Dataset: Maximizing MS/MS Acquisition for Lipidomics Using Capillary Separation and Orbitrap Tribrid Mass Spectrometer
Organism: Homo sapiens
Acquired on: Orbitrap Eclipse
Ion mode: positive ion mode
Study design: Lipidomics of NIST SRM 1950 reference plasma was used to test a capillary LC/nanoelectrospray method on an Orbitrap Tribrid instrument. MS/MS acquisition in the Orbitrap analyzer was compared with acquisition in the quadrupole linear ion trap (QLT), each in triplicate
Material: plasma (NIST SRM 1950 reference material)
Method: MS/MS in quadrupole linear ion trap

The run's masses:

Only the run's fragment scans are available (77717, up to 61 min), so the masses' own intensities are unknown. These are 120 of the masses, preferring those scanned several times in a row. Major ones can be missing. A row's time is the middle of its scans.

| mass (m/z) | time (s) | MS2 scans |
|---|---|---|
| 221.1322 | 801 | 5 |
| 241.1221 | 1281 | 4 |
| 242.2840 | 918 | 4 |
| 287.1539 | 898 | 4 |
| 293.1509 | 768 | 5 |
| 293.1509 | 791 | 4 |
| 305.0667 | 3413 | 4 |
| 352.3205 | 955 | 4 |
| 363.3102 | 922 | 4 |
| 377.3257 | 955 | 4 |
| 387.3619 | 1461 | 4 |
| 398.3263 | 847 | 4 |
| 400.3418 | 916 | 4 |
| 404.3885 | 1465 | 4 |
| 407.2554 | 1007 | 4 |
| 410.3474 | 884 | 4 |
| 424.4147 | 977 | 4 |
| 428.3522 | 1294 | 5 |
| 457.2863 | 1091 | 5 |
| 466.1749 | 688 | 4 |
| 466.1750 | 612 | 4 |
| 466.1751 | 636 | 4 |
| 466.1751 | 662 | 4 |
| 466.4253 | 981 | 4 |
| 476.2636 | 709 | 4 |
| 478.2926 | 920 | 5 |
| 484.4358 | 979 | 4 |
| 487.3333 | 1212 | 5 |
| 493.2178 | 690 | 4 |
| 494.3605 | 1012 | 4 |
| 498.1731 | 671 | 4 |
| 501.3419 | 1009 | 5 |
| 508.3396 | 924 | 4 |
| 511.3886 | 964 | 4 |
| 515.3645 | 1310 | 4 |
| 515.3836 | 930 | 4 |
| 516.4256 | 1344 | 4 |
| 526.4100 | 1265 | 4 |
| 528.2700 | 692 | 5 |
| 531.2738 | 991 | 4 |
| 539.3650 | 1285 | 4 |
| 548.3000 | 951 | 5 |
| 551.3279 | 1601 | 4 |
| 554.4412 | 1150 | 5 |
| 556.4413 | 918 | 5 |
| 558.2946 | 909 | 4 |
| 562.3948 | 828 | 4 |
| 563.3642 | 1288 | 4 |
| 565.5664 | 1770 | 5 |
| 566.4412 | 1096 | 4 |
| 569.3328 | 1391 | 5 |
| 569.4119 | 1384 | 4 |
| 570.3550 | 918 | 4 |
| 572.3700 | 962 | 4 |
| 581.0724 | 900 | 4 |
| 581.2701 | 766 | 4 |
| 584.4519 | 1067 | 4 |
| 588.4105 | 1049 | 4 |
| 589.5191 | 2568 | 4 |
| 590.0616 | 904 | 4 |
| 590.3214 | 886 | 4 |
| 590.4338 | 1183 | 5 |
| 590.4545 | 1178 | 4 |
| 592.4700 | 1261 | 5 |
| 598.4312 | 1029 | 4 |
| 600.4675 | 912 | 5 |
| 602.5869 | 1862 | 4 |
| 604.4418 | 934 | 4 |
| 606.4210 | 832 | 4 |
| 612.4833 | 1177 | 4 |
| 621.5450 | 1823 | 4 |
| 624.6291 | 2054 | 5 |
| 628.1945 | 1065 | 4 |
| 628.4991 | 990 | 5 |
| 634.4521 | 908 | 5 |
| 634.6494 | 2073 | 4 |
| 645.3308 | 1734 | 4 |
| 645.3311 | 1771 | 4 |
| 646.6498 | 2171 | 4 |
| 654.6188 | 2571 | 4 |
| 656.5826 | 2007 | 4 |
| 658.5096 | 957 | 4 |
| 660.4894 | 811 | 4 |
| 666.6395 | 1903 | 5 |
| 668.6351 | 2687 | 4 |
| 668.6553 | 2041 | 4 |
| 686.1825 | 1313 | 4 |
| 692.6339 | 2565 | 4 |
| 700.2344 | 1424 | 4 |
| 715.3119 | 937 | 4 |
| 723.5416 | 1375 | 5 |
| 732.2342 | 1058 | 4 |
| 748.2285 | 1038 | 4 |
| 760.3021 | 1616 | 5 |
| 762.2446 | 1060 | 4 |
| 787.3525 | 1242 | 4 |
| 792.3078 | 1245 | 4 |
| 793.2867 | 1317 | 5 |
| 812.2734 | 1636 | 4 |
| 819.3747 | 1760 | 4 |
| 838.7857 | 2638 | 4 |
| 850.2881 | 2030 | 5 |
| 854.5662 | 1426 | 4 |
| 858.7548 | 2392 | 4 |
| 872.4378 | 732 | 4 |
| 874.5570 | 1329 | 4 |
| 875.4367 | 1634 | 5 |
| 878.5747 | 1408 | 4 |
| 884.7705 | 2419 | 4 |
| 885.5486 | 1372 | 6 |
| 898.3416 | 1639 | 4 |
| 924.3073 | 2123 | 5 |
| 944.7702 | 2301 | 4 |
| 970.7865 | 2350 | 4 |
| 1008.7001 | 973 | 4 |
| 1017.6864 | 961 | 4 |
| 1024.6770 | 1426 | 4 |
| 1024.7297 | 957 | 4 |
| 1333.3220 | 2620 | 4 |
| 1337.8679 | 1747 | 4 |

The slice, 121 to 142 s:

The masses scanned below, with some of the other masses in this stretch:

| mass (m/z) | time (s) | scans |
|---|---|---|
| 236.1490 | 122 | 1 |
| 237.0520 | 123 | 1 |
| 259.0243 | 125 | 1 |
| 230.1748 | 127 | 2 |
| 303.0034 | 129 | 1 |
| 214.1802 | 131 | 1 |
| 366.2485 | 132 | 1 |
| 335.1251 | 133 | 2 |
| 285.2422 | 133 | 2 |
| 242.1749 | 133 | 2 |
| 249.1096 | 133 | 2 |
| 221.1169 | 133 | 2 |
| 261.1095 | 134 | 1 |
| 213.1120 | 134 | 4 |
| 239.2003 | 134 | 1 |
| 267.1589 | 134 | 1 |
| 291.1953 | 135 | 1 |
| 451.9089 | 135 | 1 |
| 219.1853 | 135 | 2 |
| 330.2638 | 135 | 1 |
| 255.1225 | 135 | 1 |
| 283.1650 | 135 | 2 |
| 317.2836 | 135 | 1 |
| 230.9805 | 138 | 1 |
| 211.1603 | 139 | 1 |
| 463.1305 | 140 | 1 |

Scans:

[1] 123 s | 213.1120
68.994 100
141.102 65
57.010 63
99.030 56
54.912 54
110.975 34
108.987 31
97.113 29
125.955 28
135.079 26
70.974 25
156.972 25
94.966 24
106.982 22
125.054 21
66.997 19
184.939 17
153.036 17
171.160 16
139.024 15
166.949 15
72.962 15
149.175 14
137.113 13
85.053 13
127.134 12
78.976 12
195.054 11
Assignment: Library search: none. No confident formula.

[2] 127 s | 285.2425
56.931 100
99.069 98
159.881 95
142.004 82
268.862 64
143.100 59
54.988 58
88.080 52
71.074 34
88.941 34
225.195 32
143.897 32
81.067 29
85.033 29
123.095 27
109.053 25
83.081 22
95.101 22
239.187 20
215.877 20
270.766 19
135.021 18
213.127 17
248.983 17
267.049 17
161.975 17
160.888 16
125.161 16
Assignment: Best ion formula, uncertain: C17H33O3+. Some main peaks are unassigned, so the spectrum may be mixed.

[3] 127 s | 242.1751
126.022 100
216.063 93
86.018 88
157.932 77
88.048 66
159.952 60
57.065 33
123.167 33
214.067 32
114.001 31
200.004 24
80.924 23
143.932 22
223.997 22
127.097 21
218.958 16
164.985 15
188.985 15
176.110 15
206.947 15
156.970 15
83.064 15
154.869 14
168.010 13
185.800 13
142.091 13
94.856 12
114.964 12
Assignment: Best ion formula, uncertain: C13H24NO3+. Some main peaks are unassigned, so the spectrum may be mixed.

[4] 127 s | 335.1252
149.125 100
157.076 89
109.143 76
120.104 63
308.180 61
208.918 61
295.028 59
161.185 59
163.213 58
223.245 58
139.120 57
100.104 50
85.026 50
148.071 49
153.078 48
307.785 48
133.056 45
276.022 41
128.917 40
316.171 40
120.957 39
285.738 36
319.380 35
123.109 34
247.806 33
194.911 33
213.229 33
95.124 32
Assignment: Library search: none. No confident formula.

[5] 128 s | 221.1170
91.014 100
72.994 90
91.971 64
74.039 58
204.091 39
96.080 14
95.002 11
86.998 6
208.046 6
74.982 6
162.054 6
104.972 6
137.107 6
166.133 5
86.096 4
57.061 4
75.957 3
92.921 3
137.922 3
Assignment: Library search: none. No confident formula. Losses from the precursor: NH3 to 204.091.

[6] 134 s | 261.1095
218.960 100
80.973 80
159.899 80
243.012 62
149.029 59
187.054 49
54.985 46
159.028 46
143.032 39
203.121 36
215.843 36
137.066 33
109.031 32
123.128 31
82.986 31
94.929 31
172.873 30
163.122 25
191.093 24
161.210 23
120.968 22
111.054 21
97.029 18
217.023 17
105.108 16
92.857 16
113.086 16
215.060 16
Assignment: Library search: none. No confident formula.

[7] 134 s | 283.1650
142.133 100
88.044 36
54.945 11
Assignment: Best ion formula, uncertain: C14H23N2O4+. A better scan would help confirm this. Some main peaks are unassigned, so the spectrum may be mixed.

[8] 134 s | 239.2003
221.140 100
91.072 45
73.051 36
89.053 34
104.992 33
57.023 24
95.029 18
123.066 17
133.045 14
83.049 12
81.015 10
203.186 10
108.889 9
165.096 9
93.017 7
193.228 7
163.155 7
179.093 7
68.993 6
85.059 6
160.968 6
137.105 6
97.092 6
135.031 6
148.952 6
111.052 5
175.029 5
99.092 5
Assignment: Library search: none. No confident formula.

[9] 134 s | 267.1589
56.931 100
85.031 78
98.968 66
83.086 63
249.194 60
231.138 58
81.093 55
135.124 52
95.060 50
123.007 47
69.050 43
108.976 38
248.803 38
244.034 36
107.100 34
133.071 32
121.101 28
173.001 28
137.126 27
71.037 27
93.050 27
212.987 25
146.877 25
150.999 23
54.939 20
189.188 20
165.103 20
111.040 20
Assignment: Best ion formula, uncertain: C15H23O4+. Some main peaks are unassigned, so the spectrum may be mixed.

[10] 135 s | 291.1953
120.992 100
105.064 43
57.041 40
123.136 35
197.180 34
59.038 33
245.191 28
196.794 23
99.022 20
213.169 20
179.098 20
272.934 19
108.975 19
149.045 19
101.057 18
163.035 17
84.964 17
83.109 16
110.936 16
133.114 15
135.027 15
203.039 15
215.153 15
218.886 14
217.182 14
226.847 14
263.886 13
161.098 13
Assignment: Best ion formula, uncertain: C18H27O3+. Some main peaks are unassigned, so the spectrum may be mixed.

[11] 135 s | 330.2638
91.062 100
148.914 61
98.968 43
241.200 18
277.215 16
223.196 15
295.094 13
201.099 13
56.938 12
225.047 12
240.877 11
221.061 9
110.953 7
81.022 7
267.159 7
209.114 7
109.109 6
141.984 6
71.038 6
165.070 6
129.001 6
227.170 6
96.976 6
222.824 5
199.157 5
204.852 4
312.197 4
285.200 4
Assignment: Ion formula C18H36NO4+; adduct and structure open. Some main peaks are unassigned, so the spectrum may be mixed.

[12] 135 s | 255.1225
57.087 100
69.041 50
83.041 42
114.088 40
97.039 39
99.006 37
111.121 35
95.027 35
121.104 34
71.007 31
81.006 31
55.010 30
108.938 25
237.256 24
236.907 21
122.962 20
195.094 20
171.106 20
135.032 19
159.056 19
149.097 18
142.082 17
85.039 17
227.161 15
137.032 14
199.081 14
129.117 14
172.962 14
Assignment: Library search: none. No confident formula.

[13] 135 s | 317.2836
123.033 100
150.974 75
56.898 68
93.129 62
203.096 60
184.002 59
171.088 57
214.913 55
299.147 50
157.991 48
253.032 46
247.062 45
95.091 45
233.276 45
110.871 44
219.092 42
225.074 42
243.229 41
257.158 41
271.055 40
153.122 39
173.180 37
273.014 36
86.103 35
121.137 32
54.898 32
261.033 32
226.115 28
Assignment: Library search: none. No confident formula.

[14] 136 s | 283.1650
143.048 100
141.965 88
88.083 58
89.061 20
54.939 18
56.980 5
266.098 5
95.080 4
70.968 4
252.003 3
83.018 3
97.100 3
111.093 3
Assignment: Best ion formula, uncertain: C14H23N2O4+. A better scan would help confirm this. Some main peaks are unassigned, so the spectrum may be mixed.

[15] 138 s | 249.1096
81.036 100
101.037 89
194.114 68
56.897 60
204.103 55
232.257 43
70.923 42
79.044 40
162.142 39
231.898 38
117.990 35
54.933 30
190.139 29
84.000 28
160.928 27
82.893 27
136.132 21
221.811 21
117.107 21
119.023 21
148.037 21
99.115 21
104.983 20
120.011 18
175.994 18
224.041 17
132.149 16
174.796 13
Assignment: Best ion formula, uncertain: C12H18NaO4+. This ion alone may not settle the call. Some main peaks are unassigned, so the spectrum may be mixed.

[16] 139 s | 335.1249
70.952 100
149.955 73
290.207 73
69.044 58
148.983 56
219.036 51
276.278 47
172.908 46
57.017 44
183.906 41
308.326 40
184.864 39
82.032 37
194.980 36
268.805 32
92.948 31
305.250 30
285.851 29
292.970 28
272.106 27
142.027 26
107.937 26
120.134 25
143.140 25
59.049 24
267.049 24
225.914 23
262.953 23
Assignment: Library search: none. No confident formula.

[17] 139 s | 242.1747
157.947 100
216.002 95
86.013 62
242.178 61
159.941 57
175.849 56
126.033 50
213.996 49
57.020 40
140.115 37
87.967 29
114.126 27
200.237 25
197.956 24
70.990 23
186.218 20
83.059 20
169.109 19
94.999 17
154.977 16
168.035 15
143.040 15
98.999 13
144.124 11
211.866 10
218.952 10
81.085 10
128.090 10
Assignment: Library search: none. No confident formula.

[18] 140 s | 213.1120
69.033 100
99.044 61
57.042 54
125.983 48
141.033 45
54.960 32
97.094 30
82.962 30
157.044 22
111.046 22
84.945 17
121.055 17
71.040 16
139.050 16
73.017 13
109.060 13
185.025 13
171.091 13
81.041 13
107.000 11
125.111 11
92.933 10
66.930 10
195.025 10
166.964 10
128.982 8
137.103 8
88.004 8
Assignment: Best ion formula, uncertain: C11H17O4+. Some main peaks are unassigned, so the spectrum may be mixed.

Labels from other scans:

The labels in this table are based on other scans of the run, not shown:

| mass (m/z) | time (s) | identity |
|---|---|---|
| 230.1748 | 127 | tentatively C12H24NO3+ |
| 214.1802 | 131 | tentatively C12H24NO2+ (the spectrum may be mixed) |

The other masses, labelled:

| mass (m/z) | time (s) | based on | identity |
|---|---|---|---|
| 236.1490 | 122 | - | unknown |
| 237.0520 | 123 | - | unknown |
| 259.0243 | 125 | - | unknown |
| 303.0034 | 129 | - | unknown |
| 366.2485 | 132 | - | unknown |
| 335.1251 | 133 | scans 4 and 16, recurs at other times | unknown (perhaps background, or a peak's tail) |
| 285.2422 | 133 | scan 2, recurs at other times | tentatively C17H33O3+ (the spectrum may be mixed) (perhaps background, or a peak's tail) |
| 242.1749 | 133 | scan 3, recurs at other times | tentatively C13H24NO3+ (the spectrum may be mixed) (perhaps background, or a peak's tail) |
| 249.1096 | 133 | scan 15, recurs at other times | tentatively C12H18NaO4+ (the spectrum may be mixed) (perhaps background, or a peak's tail) |
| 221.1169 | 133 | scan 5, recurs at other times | unknown (perhaps background, or a peak's tail) |
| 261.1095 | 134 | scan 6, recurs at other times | unknown (perhaps background, or a peak's tail) |
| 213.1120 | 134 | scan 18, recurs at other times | tentatively C11H17O4+ (the spectrum may be mixed) (perhaps background, or a peak's tail) |
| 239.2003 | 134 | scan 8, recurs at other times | unknown (perhaps background, or a peak's tail) |
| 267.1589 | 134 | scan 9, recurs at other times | tentatively C15H23O4+ (the spectrum may be mixed) (perhaps background, or a peak's tail) |
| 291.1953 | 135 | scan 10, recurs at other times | tentatively C18H27O3+ (the spectrum may be mixed) (perhaps background, or a peak's tail) |
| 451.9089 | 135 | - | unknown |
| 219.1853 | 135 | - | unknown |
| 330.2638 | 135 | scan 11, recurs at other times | probably C18H36NO4+ (the spectrum may be mixed) (perhaps background, or a peak's tail) |
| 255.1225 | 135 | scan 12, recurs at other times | unknown (perhaps background, or a peak's tail) |
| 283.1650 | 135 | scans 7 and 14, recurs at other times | tentatively C14H23N2O4+ (the spectrum may be mixed) (perhaps background, or a peak's tail) |
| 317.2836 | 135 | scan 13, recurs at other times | unknown (perhaps background, or a peak's tail) |
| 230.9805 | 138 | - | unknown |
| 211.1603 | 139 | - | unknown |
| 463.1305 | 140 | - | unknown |